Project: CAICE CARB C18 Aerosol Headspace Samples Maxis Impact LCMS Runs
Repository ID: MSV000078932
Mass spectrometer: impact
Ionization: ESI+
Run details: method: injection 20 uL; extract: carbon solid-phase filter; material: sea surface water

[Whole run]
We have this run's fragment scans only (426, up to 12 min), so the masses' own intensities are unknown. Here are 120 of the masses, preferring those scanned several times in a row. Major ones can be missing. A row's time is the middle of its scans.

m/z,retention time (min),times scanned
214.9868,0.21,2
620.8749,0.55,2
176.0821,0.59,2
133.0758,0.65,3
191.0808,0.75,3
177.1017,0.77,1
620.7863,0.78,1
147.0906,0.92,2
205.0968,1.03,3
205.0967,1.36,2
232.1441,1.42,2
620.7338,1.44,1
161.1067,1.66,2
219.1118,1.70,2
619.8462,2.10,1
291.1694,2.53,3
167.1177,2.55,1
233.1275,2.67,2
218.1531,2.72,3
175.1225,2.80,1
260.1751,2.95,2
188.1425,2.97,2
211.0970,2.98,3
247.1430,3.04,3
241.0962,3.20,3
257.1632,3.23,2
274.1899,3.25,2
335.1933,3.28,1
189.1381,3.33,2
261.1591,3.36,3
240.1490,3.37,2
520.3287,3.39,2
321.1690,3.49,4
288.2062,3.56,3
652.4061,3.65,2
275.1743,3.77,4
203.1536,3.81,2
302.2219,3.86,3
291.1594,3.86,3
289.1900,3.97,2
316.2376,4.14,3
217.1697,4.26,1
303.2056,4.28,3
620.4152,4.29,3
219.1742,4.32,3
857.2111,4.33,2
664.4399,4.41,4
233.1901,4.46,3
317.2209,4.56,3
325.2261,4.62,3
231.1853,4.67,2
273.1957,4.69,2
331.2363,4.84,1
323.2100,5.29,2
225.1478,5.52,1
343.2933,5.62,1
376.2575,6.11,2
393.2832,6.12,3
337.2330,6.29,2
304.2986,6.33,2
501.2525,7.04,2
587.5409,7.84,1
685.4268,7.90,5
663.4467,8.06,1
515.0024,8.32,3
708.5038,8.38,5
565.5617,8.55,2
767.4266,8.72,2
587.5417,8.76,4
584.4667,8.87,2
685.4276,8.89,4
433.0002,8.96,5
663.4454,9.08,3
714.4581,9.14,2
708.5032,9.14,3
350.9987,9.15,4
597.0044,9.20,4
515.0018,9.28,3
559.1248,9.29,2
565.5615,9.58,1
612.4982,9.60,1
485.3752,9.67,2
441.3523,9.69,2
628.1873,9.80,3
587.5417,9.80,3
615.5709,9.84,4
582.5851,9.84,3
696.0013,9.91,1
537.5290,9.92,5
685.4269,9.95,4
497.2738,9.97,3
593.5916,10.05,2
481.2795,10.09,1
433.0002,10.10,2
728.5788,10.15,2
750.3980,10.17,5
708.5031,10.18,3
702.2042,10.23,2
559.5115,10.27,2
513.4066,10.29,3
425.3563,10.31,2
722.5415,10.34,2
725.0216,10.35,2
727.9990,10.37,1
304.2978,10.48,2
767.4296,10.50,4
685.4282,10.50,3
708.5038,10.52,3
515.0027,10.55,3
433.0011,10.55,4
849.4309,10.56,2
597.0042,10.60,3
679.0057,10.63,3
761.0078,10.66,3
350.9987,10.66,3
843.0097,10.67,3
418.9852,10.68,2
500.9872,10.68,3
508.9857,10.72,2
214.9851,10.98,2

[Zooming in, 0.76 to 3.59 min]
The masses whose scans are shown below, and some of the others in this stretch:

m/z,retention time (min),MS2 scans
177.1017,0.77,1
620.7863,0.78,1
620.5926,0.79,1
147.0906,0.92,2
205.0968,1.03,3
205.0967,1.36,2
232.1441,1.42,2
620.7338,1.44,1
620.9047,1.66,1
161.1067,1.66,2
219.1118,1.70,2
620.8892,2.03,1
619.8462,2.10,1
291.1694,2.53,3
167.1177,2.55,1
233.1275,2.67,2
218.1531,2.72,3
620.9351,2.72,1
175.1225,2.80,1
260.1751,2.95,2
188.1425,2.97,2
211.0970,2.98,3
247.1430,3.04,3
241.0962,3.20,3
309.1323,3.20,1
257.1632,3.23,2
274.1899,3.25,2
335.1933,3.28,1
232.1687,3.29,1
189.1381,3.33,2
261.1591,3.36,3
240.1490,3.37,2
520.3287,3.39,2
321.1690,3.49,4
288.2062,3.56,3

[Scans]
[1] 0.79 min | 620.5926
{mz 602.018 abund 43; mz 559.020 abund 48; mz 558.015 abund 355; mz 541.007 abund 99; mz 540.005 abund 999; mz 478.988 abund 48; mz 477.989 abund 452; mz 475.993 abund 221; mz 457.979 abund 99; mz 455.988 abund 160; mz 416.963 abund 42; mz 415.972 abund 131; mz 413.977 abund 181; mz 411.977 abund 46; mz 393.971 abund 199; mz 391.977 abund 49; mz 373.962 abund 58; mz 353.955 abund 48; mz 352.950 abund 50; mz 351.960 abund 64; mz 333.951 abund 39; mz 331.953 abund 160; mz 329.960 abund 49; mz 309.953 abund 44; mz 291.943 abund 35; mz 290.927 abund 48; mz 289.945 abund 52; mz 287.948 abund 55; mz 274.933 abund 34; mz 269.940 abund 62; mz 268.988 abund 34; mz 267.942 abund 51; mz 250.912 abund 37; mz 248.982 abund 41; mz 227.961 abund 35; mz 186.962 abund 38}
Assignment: Likely inorganic or metal-containing ion. (p = 0.80)

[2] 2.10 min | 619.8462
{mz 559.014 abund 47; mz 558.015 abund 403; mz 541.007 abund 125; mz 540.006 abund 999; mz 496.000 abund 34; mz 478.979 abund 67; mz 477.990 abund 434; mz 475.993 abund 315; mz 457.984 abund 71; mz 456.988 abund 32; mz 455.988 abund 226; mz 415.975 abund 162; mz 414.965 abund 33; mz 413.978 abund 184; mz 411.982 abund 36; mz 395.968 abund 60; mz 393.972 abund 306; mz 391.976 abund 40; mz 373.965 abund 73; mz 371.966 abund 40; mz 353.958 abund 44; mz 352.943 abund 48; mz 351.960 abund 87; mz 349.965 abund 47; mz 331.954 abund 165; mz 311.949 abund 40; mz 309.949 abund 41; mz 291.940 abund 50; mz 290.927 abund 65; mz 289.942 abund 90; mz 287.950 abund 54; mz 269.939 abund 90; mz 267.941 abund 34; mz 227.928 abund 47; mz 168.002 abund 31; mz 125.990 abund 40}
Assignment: Likely inorganic or metal-containing ion. (p = 0.80)

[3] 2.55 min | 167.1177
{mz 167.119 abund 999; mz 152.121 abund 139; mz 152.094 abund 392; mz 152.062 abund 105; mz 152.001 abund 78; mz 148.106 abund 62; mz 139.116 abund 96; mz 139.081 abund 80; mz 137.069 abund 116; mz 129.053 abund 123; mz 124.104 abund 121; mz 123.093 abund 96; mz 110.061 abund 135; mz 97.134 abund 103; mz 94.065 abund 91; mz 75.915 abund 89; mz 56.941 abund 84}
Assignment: Likely formula C9H14N2O ([M+H]+, ion C9H15N2O+).

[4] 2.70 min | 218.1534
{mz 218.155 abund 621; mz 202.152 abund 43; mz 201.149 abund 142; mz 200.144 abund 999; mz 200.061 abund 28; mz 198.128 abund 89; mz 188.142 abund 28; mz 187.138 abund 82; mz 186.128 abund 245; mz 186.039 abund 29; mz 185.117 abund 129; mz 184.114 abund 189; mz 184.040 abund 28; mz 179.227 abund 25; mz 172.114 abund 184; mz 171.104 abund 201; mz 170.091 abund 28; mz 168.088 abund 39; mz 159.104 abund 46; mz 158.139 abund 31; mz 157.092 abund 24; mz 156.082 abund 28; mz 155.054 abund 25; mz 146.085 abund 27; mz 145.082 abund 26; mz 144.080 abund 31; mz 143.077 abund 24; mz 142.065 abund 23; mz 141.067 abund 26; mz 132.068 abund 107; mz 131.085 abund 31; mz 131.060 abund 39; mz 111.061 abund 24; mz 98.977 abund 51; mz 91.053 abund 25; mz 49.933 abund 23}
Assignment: Likely formula C14H19NO ([M+H]+, ion C14H20NO+). (p = 0.95).
Peaks: 218.155 = C14H20NO+ precursor; 200.144 = C14H18N+; 186.128 = C13H16N+; 184.114 = C13H14N+

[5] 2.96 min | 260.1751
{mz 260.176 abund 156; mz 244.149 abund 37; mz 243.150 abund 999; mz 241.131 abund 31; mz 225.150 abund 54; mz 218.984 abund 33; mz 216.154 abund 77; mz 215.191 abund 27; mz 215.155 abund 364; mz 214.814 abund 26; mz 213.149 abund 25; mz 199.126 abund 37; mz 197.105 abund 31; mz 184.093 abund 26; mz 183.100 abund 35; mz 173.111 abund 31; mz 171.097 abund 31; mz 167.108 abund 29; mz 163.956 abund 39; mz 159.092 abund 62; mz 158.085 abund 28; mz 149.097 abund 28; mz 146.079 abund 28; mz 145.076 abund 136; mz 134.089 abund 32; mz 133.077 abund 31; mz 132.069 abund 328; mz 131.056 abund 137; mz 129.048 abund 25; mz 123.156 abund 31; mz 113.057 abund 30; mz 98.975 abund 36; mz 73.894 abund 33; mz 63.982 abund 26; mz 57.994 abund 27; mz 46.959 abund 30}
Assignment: Likely formula C15H21N3O ([M+H]+, ion C15H22N3O+). (p = 0.96).
Peaks: 260.176 = C15H22N3O+ precursor; 243.150 = C15H19N2O+; 215.155 = C14H19N2+; 159.092 = C10H11N2+; 145.076 = C9H9N2+
Ranked candidates for C15H21N3O [M+H]+: NC(=O)CCCCCCCc1nc2ccccc2[nH]1 (in silico) 0.18; not listed 0.82

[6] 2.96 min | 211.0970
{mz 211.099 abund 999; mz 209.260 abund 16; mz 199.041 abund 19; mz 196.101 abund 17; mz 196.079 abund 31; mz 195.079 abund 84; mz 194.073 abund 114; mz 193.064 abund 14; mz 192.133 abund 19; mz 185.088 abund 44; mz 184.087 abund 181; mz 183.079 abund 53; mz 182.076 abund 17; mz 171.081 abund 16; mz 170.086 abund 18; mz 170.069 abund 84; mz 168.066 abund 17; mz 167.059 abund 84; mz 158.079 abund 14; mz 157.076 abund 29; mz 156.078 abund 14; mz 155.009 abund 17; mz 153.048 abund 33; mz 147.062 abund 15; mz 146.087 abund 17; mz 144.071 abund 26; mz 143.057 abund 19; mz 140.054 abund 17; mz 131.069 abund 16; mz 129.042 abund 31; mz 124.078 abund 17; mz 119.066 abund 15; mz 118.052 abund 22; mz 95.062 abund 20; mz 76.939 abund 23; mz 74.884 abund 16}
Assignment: The ion is C12H11N4+. (p = 1.00). Likely class: Diazanaphthalenes.
Peaks: 211.099 = C12H11N4+ precursor; 194.073 = C12H8N3+; 184.087 = C11H10N3+; 167.059 = C11H7N2+; 157.076 = C10H9N2+

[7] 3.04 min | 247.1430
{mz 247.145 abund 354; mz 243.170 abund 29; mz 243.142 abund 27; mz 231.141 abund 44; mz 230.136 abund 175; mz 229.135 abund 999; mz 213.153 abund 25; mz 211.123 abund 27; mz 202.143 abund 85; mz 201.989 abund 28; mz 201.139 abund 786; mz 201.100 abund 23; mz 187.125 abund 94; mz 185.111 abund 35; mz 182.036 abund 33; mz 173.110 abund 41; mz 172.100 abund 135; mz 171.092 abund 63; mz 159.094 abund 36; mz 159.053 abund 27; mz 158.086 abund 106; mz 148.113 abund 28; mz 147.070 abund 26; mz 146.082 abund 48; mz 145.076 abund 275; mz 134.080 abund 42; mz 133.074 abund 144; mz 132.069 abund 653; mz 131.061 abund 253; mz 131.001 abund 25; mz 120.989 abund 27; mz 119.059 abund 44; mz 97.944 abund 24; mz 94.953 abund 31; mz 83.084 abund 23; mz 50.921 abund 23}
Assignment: The ion is C14H19N2O2+. (p = 1.00). Likely class: Benzimidazoles.
Peaks: 247.145 = C14H19N2O2+ precursor; 229.135 = C14H17N2O+; 201.139 = C13H17N2+; 187.125 = C12H15N2+; 171.092 = C11H11N2+; 145.076 = C9H9N2+; 131.061 = C8H7N2+; 119.059 = C7H7N2+

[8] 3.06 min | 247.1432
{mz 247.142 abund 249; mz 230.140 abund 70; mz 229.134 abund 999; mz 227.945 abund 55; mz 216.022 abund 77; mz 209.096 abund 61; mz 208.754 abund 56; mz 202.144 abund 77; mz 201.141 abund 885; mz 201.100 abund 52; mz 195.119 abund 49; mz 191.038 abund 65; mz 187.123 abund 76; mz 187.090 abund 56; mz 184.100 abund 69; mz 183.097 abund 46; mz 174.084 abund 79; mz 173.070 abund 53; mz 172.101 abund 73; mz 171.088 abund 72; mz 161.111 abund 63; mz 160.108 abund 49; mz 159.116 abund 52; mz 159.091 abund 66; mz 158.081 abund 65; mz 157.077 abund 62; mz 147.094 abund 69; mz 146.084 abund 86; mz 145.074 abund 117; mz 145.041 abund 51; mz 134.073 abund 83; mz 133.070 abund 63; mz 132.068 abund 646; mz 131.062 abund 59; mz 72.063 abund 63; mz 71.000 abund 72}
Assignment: The ion is C14H19N2O2+. (p = 1.00). Likely class: Benzimidazoles.
Peaks: 247.142 = C14H19N2O2+ precursor; 229.134 = C14H17N2O+; 201.141 = C13H17N2+; 201.100 = C12H13N2O+; 187.123 = C12H15N2+; 173.070 = C10H9N2O+; 159.116 = C12H15+; 159.091 = C10H11N2+; 157.077 = C10H9N2+; 145.041 = C8H5N2O+; 131.062 = C8H7N2+

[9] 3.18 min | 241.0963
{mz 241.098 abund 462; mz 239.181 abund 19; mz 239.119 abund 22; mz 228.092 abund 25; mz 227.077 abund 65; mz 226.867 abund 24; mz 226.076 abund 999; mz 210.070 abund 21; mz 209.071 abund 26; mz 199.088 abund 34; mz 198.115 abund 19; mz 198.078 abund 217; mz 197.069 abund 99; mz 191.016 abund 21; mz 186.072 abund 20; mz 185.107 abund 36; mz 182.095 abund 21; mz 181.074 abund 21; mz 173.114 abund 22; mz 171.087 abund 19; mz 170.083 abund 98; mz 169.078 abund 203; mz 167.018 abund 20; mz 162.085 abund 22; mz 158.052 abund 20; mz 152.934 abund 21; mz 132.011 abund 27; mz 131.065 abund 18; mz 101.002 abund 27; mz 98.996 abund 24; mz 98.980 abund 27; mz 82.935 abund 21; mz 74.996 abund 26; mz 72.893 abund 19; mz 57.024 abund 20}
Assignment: Likely formula C14H12N2O2 ([M+H]+, ion C14H13N2O2+). (p = 0.96).
Peaks: 241.098 = C14H13N2O2+ precursor; 197.069 = C12H9N2O+; 169.078 = C11H9N2+
Ranked candidates for C14H12N2O2 [M+H]+: 2-(1H-benzimidazol-2-yl)-6-methoxyphenol, COc1cccc(-c2nc3ccccc3[nH]2)c1O 0.22; 4-(1H-benzimidazol-2-yl)-2-methoxyphenol, COc1cc(-c2nc3ccccc3[nH]2)ccc1O 0.12; not listed 0.66

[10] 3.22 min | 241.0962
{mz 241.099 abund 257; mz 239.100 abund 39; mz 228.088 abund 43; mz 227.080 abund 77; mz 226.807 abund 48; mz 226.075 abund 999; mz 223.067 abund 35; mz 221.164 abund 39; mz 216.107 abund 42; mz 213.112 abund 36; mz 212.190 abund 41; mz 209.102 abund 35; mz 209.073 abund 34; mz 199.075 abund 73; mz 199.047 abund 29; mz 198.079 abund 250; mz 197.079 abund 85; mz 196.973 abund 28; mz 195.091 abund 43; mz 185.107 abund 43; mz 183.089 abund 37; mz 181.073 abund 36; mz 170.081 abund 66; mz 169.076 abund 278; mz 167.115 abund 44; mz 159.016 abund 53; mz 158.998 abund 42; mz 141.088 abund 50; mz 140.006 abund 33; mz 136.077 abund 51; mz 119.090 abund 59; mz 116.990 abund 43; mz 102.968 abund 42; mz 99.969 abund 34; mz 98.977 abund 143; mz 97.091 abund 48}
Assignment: Likely formula C14H12N2O2 ([M+H]+, ion C14H13N2O2+). (p = 0.91).
Peaks: 241.099 = C14H13N2O2+ precursor; 199.075 = C13H11O2+; 195.091 = C13H11N2+; 185.107 = C12H13N2+; 169.076 = C11H9N2+; 136.077 = C8H10NO+
Ranked candidates for C14H12N2O2 [M+H]+: 2-(1H-benzimidazol-2-yl)-6-methoxyphenol, COc1cccc(-c2nc3ccccc3[nH]2)c1O 0.22; 4-(1H-benzimidazol-2-yl)-2-methoxyphenol, COc1cc(-c2nc3ccccc3[nH]2)ccc1O 0.12; not listed 0.66

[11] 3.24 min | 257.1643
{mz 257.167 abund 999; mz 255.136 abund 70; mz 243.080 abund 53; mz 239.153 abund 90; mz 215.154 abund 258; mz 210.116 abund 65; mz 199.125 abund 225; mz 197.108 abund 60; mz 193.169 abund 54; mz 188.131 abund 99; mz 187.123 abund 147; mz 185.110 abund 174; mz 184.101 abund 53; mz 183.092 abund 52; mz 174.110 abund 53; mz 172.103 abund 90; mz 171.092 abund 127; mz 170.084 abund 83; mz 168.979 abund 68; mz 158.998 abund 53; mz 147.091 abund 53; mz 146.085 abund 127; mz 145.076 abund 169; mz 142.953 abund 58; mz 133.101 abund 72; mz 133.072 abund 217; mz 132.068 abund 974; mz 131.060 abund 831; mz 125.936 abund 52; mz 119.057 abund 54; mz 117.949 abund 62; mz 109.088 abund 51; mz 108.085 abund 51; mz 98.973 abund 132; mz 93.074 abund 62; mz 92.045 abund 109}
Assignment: Likely formula C16H20N2O ([M+H]+, ion C16H21N2O+). (p = 0.95). Likely class: Benzimidazoles.
Peaks: 257.167 = C16H21N2O+ precursor; 239.153 = C16H19N2+; 215.154 = C14H19N2+; 199.125 = C13H15N2+; 197.108 = C13H13N2+; 187.123 = C12H15N2+; 183.092 = C12H11N2+; 171.092 = C11H11N2+; 147.091 = C9H11N2+; 145.076 = C9H9N2+; 133.101 = C10H13+; 131.060 = C8H7N2+

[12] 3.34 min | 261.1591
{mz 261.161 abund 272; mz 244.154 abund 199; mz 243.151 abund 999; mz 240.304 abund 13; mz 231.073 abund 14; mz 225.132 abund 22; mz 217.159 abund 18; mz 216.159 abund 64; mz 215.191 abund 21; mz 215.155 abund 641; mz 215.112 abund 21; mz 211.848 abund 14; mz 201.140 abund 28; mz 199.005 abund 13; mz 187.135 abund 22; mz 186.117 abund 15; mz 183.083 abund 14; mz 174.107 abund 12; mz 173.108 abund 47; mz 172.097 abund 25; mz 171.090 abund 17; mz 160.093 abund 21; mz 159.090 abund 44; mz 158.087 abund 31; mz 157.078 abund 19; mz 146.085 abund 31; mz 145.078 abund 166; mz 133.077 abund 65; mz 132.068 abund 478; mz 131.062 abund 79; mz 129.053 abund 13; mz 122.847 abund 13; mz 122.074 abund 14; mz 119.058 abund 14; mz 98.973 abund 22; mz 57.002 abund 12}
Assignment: Likely formula C15H20N2O2 ([M+H]+, ion C15H21N2O2+). (p = 0.99).
Peaks: 261.161 = C15H21N2O2+ precursor; 243.151 = C15H19N2O+; 215.155 = C14H19N2+; 173.108 = C11H13N2+; 159.090 = C10H11N2+; 145.078 = C9H9N2+; 133.077 = C8H9N2+; 131.062 = C8H7N2+
Ranked candidates for C15H20N2O2 [M+H]+: O=C(O)CCCCCCCc1nc2ccccc2[nH]1 (in silico) 0.21; not listed 0.79

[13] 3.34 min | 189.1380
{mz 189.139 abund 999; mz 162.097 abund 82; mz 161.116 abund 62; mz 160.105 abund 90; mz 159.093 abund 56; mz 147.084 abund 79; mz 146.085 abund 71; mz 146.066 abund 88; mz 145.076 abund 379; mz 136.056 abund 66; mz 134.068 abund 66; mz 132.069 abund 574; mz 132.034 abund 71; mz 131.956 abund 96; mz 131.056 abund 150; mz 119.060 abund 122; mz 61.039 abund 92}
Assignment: Likely formula C12H16N2 ([M+H]+, ion C12H17N2+). (p = 0.95).
Peaks: 189.139 = C12H17N2+ precursor; 159.093 = C10H11N2+; 145.076 = C9H9N2+; 119.060 = C7H7N2+
Ranked candidates for C12H16N2 [M+H]+: 2-pentyl-1H-benzimidazole, CCCCCc1nc2ccccc2[nH]1 0.34; 2-(3-methylbutyl)-1H-pyrrolo[2,3-b]pyridine, CC(C)CCc1cc2cccnc2[nH]1 0.10; 2-pentan-3-yl-1H-benzimidazole, CCC(CC)c1nc2ccccc2[nH]1 0.04; not listed 0.52

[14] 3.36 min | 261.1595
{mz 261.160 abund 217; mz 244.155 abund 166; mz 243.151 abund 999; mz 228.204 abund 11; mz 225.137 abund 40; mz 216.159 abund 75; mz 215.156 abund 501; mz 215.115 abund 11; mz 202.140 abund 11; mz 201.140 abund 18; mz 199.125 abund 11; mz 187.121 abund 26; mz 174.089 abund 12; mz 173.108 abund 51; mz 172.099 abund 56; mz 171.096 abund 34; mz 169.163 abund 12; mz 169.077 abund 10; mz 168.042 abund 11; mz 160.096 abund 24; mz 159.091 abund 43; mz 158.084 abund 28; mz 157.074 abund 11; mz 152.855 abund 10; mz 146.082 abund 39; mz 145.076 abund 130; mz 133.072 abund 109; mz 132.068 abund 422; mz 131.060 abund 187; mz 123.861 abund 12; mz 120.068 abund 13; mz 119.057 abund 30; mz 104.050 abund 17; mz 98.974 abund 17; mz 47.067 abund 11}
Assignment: Likely formula C15H20N2O2 ([M+H]+, ion C15H21N2O2+). (p = 1.00).
Peaks: 261.160 = C15H21N2O2+ precursor; 243.151 = C15H19N2O+; 215.156 = C14H19N2+; 173.108 = C11H13N2+; 159.091 = C10H11N2+; 145.076 = C9H9N2+; 131.060 = C8H7N2+
Ranked candidates for C15H20N2O2 [M+H]+: O=C(O)CCCCCCCc1nc2ccccc2[nH]1 (in silico) 0.21; not listed 0.79

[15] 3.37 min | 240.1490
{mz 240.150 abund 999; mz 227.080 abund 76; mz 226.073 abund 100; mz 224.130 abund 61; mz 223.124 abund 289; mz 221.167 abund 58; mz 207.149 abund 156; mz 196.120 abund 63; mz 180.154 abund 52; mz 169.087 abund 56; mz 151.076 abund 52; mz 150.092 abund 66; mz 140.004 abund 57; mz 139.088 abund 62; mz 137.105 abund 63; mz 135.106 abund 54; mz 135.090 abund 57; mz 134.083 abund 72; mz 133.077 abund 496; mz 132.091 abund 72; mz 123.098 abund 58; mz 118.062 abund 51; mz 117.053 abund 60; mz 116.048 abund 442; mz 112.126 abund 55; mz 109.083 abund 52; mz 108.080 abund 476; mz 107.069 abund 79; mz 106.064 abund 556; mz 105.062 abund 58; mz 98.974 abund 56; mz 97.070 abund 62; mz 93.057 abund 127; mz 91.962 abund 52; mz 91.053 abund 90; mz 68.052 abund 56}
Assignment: Tentative: Ditolylguanidine (C15H17N3, [M+H]+), N(C(N)=Nc1ccccc1C)c1ccccc1C, or a close isomer. Belongs to Benzenoids > Benzene and substituted derivatives.
Peaks: 240.150 = C15H18N3+ precursor; 223.124 = C15H15N2+; 133.077 = C8H9N2+; 116.048 = C8H6N+; 108.080 = C7H10N+; 106.064 = C7H8N+; 91.053 = C7H7+

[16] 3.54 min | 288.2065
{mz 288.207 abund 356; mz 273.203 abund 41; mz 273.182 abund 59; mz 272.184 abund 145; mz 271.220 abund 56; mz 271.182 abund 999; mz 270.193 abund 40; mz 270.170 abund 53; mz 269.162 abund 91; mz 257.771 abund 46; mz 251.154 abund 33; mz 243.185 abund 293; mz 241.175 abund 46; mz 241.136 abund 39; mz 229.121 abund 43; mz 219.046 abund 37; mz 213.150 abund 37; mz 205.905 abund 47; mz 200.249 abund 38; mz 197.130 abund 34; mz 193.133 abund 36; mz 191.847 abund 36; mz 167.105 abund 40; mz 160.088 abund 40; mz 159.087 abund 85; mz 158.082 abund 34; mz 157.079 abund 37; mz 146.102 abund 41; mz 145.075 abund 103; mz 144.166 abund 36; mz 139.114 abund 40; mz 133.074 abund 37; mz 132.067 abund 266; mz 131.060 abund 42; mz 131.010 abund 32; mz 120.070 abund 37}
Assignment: Likely formula C17H25N3O ([M+H]+, ion C17H26N3O+). (p = 0.93).
Peaks: 288.207 = C17H26N3O+ precursor; 271.182 = C17H23N2O+; 243.185 = C16H23N2+; 145.075 = C9H9N2+; 139.114 = C9H15O+; 131.060 = C8H7N2+
Ranked candidates for C17H25N3O [M+H]+: NC(=O)CCCCCCCCCc1nc2ccccc2[nH]1 (in silico) 0.14; not listed 0.86

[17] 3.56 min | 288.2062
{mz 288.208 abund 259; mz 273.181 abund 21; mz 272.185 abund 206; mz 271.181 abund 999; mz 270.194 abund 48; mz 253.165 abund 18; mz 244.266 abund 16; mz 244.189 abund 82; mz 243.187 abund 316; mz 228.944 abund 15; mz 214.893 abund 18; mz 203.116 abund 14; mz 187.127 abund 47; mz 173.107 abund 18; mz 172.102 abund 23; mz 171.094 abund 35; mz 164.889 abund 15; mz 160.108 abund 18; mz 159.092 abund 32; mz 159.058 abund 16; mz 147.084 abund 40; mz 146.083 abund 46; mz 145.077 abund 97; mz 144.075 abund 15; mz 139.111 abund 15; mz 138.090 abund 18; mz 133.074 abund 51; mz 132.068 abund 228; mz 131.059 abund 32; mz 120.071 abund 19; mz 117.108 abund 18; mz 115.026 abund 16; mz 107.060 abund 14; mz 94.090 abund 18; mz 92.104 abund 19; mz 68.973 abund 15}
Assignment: Likely formula C17H25N3O ([M+H]+, ion C17H26N3O+). (p = 0.97).
Peaks: 288.208 = C17H26N3O+ precursor; 271.181 = C17H23N2O+; 270.194 = C17H24N3+; 243.187 = C16H23N2+; 145.077 = C9H9N2+; 133.074 = C8H9N2+
Ranked candidates for C17H25N3O [M+H]+: NC(=O)CCCCCCCCCc1nc2ccccc2[nH]1 (in silico) 0.14; not listed 0.86

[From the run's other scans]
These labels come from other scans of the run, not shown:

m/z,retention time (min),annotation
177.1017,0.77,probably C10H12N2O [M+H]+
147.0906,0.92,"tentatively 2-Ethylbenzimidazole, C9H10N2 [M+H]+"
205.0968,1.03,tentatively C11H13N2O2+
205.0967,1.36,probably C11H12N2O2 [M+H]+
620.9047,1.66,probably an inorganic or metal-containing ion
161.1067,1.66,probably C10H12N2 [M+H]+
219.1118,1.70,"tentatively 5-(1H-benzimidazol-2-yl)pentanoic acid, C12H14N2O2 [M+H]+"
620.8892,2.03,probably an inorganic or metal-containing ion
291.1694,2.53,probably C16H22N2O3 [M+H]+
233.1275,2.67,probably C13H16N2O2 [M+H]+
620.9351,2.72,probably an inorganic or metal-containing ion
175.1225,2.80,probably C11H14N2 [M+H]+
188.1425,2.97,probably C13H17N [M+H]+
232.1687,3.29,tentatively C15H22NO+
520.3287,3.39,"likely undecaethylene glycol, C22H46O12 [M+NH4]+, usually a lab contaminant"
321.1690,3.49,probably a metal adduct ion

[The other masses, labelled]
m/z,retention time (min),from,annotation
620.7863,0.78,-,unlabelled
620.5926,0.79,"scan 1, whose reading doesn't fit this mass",unlabelled
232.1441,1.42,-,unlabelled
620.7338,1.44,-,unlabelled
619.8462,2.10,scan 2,probably an inorganic or metal-containing ion
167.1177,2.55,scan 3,probably C9H14N2O [M+H]+
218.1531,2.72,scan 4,probably C14H19NO [M+H]+
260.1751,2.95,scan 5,probably C15H21N3O [M+H]+
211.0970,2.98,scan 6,C12H11N4+
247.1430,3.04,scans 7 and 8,C14H19N2O2+
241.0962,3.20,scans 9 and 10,probably C14H12N2O2 [M+H]+
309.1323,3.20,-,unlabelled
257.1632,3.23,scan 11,probably C16H20N2O [M+H]+
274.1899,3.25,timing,probably [M+NH4]+ of the molecule that gives 257.1632 (C16H20N2O)
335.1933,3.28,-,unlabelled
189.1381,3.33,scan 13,probably C12H16N2 [M+H]+
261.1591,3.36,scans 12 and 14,probably C15H20N2O2 [M+H]+
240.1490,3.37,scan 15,"tentatively Ditolylguanidine or an isomer, C15H17N3 [M+H]+, usually a lab contaminant"
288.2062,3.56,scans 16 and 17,probably C17H25N3O [M+H]+

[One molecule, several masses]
- At 3.23 min, 2 masses probably come from one molecule, C16H20N2O: 257.1632 [M+H]+ and 274.1899 [M+NH4]+.